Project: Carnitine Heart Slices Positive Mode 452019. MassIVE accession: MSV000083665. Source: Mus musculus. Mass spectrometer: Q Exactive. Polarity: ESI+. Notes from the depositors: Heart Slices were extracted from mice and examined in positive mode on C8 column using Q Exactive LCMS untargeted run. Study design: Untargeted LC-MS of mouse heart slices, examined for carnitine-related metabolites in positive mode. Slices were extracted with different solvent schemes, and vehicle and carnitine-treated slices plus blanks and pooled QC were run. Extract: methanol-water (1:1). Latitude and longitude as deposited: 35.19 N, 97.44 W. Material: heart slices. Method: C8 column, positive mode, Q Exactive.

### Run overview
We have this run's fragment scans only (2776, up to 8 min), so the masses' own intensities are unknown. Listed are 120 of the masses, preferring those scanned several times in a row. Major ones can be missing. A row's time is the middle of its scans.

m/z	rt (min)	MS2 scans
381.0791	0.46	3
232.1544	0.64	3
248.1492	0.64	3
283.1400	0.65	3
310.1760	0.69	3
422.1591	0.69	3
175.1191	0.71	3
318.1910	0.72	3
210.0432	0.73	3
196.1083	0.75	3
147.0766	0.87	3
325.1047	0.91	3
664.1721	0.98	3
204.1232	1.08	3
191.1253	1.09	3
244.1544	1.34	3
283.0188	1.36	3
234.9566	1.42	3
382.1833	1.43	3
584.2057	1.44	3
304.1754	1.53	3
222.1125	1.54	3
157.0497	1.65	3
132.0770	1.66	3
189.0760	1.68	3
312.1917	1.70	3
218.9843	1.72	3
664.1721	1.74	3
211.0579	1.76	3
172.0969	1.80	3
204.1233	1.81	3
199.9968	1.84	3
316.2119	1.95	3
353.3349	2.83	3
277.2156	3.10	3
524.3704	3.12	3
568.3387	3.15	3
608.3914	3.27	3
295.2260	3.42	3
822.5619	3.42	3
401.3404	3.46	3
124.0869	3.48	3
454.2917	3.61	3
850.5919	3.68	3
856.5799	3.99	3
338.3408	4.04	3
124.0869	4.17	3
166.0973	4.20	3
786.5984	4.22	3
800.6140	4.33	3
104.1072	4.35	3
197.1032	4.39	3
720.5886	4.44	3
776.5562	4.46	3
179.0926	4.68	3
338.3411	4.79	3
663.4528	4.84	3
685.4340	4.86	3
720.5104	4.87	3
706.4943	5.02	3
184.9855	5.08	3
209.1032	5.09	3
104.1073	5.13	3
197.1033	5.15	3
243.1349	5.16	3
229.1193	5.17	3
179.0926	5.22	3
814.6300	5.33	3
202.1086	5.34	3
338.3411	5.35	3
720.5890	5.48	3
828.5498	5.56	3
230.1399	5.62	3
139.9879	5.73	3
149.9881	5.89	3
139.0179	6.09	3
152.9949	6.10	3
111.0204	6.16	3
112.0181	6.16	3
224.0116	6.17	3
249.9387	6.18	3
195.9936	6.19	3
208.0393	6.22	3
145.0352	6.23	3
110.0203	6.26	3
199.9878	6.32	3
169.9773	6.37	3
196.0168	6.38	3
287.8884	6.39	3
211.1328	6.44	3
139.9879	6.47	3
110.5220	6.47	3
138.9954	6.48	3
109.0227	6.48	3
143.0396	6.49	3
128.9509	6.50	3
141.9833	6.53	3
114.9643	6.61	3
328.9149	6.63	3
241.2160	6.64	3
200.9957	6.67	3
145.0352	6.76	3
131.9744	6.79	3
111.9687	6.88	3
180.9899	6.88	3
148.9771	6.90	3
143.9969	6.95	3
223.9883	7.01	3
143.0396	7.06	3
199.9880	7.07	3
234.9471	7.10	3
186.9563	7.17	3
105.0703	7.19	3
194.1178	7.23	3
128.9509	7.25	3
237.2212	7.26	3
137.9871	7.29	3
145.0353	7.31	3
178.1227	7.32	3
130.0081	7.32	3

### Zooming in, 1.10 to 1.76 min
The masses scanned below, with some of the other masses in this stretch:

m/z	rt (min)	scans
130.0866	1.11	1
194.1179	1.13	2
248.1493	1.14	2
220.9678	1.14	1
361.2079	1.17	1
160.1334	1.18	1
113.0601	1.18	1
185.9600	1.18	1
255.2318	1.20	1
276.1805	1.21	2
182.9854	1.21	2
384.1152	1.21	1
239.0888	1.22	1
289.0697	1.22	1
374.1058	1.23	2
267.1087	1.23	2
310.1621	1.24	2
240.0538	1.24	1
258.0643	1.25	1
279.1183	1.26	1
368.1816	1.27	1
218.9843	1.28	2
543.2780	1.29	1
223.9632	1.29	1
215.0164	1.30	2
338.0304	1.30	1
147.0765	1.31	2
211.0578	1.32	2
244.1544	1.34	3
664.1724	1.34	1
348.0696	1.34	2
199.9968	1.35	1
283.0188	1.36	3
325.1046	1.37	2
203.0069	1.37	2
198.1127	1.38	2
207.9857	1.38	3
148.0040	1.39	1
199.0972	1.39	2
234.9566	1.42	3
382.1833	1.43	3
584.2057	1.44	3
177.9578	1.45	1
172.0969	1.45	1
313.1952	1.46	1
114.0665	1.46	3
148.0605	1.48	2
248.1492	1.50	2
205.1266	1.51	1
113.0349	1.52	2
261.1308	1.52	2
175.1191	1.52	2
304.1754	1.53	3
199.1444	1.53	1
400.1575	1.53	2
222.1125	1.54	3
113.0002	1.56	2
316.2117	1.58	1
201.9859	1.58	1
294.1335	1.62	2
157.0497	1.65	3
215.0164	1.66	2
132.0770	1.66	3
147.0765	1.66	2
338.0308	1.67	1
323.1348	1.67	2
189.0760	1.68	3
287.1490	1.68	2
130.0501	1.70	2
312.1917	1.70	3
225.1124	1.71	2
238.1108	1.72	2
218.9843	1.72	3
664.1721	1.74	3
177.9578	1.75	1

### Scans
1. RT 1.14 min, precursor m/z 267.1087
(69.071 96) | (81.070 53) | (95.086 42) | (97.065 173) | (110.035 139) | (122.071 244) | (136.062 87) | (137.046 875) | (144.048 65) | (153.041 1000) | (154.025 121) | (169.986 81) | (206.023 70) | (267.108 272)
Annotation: C11H15N4O4+; most likely C11H14N4O4 as [M+H]+. No structure assigned. Confidence 0.73.
Assigned peaks:
- m/z 69.071 C5H9+
- m/z 81.070 C6H9+
- m/z 95.086 C7H11+
- m/z 97.065 C6H9O+
- m/z 110.035 C4H4N3O+
- m/z 122.071 C6H8N3+
- m/z 136.062 C4H10NO4+
- m/z 137.046 C5H5N4O+
- m/z 153.041 C5H5N4O2+
- m/z 154.025 C5H4N3O3+
- m/z 267.108 C11H15N4O4+ precursor

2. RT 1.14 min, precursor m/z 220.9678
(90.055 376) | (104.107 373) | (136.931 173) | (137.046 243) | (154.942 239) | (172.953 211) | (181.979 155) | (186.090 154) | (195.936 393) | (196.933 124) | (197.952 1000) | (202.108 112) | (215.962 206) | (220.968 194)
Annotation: Likely iron adduct ion: FeC4H9N2O3S+. Confidence 0.81.

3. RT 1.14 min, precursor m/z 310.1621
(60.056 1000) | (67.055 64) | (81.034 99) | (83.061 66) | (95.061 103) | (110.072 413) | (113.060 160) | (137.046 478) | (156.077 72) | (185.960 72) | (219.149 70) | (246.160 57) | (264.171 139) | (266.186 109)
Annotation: By mass alone: 113.060 C6H9O2+, 110.072 C5H8N3+, 95.061 C5H7N2+, 83.061 C4H7N2+, 81.034 C5H5O+, 67.055 C5H7+. Commonly read as 110.072 (histidine immonium), though other structures fit. No confident formula. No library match.

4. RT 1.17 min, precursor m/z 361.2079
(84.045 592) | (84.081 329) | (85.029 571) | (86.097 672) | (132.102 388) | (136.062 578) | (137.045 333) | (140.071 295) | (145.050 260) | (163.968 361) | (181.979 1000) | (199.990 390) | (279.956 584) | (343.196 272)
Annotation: Best ion formula, uncertain: C15H29N4O6+. This spectrum alone may not be enough to confirm it. Confidence 0.59.
Assigned peaks:
- m/z 84.045 C4H6NO+
- m/z 84.081 C5H10N+
- m/z 85.029 C4H5O2+
- m/z 86.097 C5H12N+
- m/z 132.102 C6H14NO2+
- m/z 136.062 C4H10NO4+
- m/z 140.071 C7H10NO2+
- m/z 145.050 C6H9O4+
Ranked candidates for C15H28N4O6 [M+H]+:
- Leu-Gln-Thr, CC(C)CC(N)C(=O)NC(CCC(N)=O)C(=O)NC(C(=O)O)C(C)O: 0.18
- Leu-Thr-Gln, CC(C)CC(N)C(=O)NC(C(=O)NC(CCC(N)=O)C(=O)O)C(C)O: 0.03
- Ile-Gln-Thr, CCC(C)C(N)C(=O)NC(CCC(N)=O)C(=O)NC(C(=O)O)C(C)O: 0.03
- none of these: 0.76

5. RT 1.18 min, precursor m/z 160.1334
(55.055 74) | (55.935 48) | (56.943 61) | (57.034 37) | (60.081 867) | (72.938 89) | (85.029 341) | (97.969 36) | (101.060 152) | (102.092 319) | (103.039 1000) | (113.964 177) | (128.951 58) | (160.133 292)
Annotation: The ion is C8H18NO2+. Confidence 0.93.
Assigned peaks:
- m/z 55.055 C4H7+
- m/z 60.081 C3H10N+
- m/z 85.029 C4H5O2+
- m/z 101.060 C5H9O2+ (loss of C3H9N)
- m/z 102.092 C5H12NO+ (loss of C3H6O)
- m/z 160.133 C8H18NO2+ precursor
Ranked candidates for C8H18NO2 [M]+:
- (2-hydroxy-4-oxopentyl)-trimethylazanium, CC(=O)CC(O)C[N+](C)(C)C: 0.33
- none of these: 0.67

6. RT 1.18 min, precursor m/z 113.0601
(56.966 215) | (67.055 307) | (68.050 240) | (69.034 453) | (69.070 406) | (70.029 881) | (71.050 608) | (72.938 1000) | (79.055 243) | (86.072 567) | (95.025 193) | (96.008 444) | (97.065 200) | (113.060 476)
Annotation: Best ion formula, uncertain: C6H9O2+. May be an in-source fragment.

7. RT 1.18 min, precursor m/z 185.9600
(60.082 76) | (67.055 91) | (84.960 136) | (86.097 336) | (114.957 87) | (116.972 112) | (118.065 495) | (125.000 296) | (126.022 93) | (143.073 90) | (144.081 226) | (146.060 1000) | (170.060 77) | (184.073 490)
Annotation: No confident formula. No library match.

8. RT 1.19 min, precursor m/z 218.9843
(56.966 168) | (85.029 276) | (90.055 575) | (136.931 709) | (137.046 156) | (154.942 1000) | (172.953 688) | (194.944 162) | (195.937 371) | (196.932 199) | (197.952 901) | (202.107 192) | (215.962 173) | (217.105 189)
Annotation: Reads as inorganic or metal-containing ion. Confidence 0.80.

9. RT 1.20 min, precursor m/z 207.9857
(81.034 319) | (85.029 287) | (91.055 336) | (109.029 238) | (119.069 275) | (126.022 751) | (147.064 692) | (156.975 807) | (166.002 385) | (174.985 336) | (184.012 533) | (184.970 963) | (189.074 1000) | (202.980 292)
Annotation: No confident formula. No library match.

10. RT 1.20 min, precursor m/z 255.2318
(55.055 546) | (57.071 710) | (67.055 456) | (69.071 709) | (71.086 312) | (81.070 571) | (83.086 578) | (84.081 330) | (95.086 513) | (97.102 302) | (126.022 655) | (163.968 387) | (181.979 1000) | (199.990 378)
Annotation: By mass alone: 97.102 C7H13+, 95.086 C7H11+, 83.086 C6H11+, 81.070 C6H9+, 71.086 C5H11+, 69.071 C5H9+, 67.055 C5H7+, 57.071 C4H9+, 55.055 C4H7+. No confident formula. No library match.

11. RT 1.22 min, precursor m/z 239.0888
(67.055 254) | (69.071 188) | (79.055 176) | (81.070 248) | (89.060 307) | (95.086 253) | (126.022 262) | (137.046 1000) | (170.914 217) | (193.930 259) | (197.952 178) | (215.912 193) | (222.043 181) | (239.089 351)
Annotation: By mass alone: 95.086 C7H11+, 89.060 C4H9O2+, 81.070 C6H9+, 79.055 C6H7+, 69.071 C5H9+, 67.055 C5H7+. Commonly read as 89.060 (polyethylene glycol unit), though other structures fit. No confident formula. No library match.

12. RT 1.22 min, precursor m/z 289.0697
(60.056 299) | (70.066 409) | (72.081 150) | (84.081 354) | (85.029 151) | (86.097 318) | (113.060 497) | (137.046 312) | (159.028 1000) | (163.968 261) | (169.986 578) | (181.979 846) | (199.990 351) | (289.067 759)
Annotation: By mass alone: 113.060 C6H9O2+, 86.097 C5H12N+, 85.029 C4H5O2+, 84.081 C5H10N+, 72.081 C4H10N+, 70.066 C4H8N+. Commonly read as 84.081 (lysine or pipecolate immonium), 70.066 (proline immonium), though other structures fit. No confident formula. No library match.

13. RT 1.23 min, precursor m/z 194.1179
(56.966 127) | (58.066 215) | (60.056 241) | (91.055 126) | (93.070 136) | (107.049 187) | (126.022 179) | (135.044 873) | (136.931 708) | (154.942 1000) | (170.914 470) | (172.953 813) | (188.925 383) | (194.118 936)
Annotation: C11H16NO2+; most likely C11H15NO2 as [M+H]+. No structure assigned. Much of the strong signal is not assigned to this ion.

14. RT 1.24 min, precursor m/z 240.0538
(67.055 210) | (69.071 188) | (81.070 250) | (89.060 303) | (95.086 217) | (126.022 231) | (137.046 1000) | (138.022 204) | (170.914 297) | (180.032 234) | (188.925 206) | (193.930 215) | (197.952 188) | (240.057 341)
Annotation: By mass alone: 95.086 C7H11+, 89.060 C4H9O2+, 81.070 C6H9+, 69.071 C5H9+, 67.055 C5H7+. Commonly read as 89.060 (polyethylene glycol unit), though other structures fit. No confident formula. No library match.

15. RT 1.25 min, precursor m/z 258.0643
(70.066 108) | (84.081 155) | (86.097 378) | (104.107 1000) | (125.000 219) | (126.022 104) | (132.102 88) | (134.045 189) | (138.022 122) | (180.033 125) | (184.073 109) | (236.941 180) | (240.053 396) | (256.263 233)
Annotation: Losses from the precursor: C5H8O4 to 126.022. Tentative formulas, best first: C7H16NO7S+, score 0.60. Under C7H16NO7S+: fragments: 240.053 C7H14NO6S+, 180.033 C5H10NO4S+, 138.022 C3H8NO3S+, 134.045 C4H8NO4+, 132.102 C6H14NO2+, 126.022 C2H8NO3S+, 104.107 C5H14NO+, 86.097 C5H12N+, 84.081 C5H10N+, 70.066 C4H8N+. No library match.

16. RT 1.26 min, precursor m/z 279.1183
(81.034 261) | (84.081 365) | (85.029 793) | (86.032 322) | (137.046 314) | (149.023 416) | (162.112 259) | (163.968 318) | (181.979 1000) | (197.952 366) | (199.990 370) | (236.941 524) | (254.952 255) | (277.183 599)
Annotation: By mass alone: 85.029 C4H5O2+, 84.081 C5H10N+, 81.034 C5H5O+. Commonly read as 84.081 (lysine or pipecolate immonium), though other structures fit. No confident formula. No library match.

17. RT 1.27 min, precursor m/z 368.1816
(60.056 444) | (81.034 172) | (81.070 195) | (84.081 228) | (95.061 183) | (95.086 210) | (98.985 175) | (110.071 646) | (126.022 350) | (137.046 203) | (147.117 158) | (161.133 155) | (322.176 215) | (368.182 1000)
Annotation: By mass alone: 161.133 C12H17+, 147.117 C11H15+, 110.071 C5H8N3+, 95.086 C7H11+, 95.061 C5H7N2+, 84.081 C5H10N+, 81.070 C6H9+, 81.034 C5H5O+. Commonly read as 110.071 (histidine immonium), 84.081 (lysine or pipecolate immonium), though other structures fit. Tentative formulas, best first: C17H26N3O6+, score 0.45. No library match.

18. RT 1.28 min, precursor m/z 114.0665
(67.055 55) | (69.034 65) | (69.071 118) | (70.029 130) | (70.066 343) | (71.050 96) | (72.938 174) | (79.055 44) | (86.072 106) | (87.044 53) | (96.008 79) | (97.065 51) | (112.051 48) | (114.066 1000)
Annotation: Best ion formula, uncertain: C4H8N3O+. A better scan would help confirm this.

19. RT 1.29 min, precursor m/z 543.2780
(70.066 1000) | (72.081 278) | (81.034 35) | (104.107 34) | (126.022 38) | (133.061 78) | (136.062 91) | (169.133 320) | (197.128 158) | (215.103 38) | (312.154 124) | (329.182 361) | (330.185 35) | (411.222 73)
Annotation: C23H39N6O9+; most likely C23H38N6O9 as [M+H]+. No structure assigned. Confidence 0.97.
Assigned peaks:
- m/z 70.066 C4H8N+
- m/z 72.081 C4H10N+
- m/z 133.061 C4H9N2O3+
- m/z 136.062 C5H6N5+
- m/z 169.133 C9H17N2O+
- m/z 197.128 C10H17N2O2+
- m/z 411.222 C14H31N6O8+
Ranked candidates for C23H38N6O9 [M+H]+:
- CC(C)C(N)C(=O)NC(CC(=O)O)C(=O)N1CCCC1C(=O)NC(C(=O)NC(CC(N)=O)C(=O)O)C(C)C (in silico): 0.20
- none of these: 0.80

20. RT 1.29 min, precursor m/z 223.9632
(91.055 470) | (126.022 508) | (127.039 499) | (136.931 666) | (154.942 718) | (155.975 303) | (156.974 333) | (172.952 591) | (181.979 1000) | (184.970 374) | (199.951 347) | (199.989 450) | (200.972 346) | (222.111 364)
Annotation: No confident formula. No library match.

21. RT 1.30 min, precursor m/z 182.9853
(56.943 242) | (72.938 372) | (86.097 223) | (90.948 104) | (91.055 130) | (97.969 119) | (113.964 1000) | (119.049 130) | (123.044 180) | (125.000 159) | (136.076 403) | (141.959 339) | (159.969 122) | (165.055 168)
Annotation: Reads as inorganic or metal-containing ion. Confidence 0.80.

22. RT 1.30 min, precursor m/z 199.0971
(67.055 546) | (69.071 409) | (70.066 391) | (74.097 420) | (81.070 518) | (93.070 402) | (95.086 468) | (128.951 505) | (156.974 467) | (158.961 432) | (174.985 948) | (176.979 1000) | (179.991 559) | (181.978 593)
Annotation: Losses from the precursor: C5H8O4 to 67.055. By mass alone: 95.086 C7H11+, 93.070 C7H9+, 81.070 C6H9+, 70.066 C4H8N+, 69.071 C5H9+, 67.055 C5H7+. Commonly read as 70.066 (proline immonium), though other structures fit. No confident formula. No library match.

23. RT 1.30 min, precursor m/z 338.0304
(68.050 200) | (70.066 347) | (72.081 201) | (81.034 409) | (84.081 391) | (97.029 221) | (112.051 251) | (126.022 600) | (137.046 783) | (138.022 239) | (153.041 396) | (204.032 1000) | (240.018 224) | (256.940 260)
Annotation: By mass alone: 112.051 C4H6N3O+, 97.029 C5H5O2+, 84.081 C5H10N+, 81.034 C5H5O+, 72.081 C4H10N+, 70.066 C4H8N+, 68.050 C4H6N+. Commonly read as 84.081 (lysine or pipecolate immonium), 70.066 (proline immonium), though other structures fit. No confident formula. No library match.

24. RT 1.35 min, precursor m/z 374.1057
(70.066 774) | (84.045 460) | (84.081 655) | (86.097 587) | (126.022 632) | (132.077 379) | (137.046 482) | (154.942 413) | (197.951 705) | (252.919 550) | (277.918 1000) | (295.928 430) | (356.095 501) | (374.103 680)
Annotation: By mass alone: 86.097 C5H12N+, 84.081 C5H10N+, 84.045 C4H6NO+, 70.066 C4H8N+. Commonly read as 84.081 (lysine or pipecolate immonium), 84.045 (glutamate or glutamine fragment), 70.066 (proline immonium), though other structures fit. No confident formula. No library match.

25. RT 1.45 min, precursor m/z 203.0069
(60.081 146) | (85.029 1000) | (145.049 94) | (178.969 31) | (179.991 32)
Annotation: No confident formula. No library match.

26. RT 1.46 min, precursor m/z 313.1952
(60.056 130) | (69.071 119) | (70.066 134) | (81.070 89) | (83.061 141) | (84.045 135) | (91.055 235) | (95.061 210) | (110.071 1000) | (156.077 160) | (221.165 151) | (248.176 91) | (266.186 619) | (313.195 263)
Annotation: By mass alone: 110.071 C5H8N3+, 95.061 C5H7N2+, 91.055 C7H7+, 84.045 C4H6NO+, 83.061 C4H7N2+, 81.070 C6H9+, 70.066 C4H8N+, 69.071 C5H9+. Commonly read as 110.071 (histidine immonium), 91.055 (benzyl or tropylium), though other structures fit. No confident formula. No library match.

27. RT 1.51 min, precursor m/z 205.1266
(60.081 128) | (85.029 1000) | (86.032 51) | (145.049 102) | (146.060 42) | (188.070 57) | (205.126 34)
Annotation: The ion is C9H18NO4+. What was isolated is the M+1 isotope of that ion. Confidence 0.92.

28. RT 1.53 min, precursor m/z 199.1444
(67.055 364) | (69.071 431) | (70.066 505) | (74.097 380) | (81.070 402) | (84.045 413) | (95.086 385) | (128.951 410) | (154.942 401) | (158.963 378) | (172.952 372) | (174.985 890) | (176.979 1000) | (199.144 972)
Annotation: By mass alone: 95.086 C7H11+, 84.045 C4H6NO+, 81.070 C6H9+, 74.097 C4H12N+, 70.066 C4H8N+, 69.071 C5H9+, 67.055 C5H7+. Commonly read as 84.045 (glutamate or glutamine fragment), 70.066 (proline immonium), though other structures fit. No confident formula. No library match.

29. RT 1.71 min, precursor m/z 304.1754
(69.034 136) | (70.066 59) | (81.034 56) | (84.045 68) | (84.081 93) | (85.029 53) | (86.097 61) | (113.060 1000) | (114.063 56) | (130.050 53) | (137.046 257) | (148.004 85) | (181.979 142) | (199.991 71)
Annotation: The ion is C14H26NO6+. A better scan would help confirm this. Confidence 0.91.
Assigned peaks:
- m/z 69.034 C4H5O+
- m/z 70.066 C4H8N+
- m/z 81.034 C5H5O+
- m/z 84.045 C4H6NO+
- m/z 84.081 C5H10N+
- m/z 85.029 C4H5O2+
- m/z 86.097 C5H12N+
- m/z 113.060 C6H9O2+
- m/z 130.050 C5H8NO3+
- m/z 137.046 C4H9O5+

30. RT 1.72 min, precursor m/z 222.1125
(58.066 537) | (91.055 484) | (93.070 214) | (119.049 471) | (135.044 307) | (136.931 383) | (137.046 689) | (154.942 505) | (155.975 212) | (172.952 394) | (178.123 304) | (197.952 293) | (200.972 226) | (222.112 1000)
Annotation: The ion is C12H16NO3+. A better scan would help confirm this. Confidence 0.96.
Assigned peaks:
- m/z 58.066 C3H8N+
- m/z 91.055 C7H7+
- m/z 93.070 C7H9+
- m/z 119.049 C8H7O+
- m/z 135.044 C8H7O2+ (loss of C4H9NO)
- m/z 178.123 C11H16NO+ (loss of CO2)
- m/z 222.112 C12H16NO3+ precursor

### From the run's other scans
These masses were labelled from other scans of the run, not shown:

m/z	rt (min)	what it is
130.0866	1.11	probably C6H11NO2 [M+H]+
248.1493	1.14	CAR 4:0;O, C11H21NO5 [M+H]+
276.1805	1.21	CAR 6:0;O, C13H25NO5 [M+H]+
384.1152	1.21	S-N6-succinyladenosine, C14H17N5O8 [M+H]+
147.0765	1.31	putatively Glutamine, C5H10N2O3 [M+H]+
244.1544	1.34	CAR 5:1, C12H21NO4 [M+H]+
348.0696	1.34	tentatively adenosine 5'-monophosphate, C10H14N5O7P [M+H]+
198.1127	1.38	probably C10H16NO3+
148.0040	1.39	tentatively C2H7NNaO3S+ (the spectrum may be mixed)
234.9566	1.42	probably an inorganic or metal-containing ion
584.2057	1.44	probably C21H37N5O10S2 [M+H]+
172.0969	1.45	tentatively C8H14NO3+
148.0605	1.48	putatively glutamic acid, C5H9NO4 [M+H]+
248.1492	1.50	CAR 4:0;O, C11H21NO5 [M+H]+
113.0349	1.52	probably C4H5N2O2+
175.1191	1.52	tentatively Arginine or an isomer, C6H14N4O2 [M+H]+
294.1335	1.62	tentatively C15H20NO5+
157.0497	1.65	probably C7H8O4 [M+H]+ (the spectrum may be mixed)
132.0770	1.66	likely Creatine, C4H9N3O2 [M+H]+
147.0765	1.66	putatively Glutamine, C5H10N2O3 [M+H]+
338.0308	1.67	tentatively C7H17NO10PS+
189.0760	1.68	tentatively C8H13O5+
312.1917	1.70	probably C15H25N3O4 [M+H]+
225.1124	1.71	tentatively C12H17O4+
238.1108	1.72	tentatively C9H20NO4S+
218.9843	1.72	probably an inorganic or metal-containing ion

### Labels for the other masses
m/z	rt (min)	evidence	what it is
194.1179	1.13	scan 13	probably C11H15NO2 [M+H]+ (the spectrum may be mixed)
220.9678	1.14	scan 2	probably an iron adduct ion
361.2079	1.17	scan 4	tentatively C15H29N4O6+
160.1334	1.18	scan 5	C8H18NO2+
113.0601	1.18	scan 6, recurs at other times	tentatively C6H9O2+ (perhaps background, or a peak's tail)
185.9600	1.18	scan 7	no label
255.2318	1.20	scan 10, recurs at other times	no label (perhaps background, or a peak's tail)
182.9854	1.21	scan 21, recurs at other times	probably an inorganic or metal-containing ion (perhaps background, or a peak's tail)
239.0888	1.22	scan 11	no label
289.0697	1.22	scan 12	no label
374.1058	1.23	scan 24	no label
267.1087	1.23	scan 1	probably C11H14N4O4 [M+H]+
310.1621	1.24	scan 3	no label
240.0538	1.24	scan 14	no label
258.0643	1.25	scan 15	no label
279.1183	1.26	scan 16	no label
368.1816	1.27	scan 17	no label
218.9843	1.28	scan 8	probably an inorganic or metal-containing ion
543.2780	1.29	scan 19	probably C23H38N6O9 [M+H]+
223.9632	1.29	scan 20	no label
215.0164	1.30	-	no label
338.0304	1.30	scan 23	no label
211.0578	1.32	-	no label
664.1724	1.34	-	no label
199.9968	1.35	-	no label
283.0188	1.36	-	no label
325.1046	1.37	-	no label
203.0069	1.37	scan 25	no label
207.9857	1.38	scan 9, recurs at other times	no label (perhaps background, or a peak's tail)
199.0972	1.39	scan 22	no label
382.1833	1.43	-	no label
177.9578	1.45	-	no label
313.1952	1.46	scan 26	no label
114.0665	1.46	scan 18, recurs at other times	tentatively C4H8N3O+ (perhaps background, or a peak's tail)
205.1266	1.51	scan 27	perhaps an isotope peak of C9H18NO4+
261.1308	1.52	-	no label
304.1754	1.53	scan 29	probably C14H26NO6+
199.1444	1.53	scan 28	no label
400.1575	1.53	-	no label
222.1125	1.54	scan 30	probably C12H16NO3+
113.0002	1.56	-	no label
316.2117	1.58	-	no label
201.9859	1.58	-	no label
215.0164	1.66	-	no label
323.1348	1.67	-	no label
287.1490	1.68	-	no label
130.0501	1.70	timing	probably [M+H-NH3]+ of the molecule that gives 147.0765 (putatively Glutamine)
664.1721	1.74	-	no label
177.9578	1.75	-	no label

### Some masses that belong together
- At 1.66 min, 2 masses probably come from one molecule, putatively Glutamine (C5H10N2O3): 147.0765 [M+H]+ and 130.0501 [M+H-NH3]+.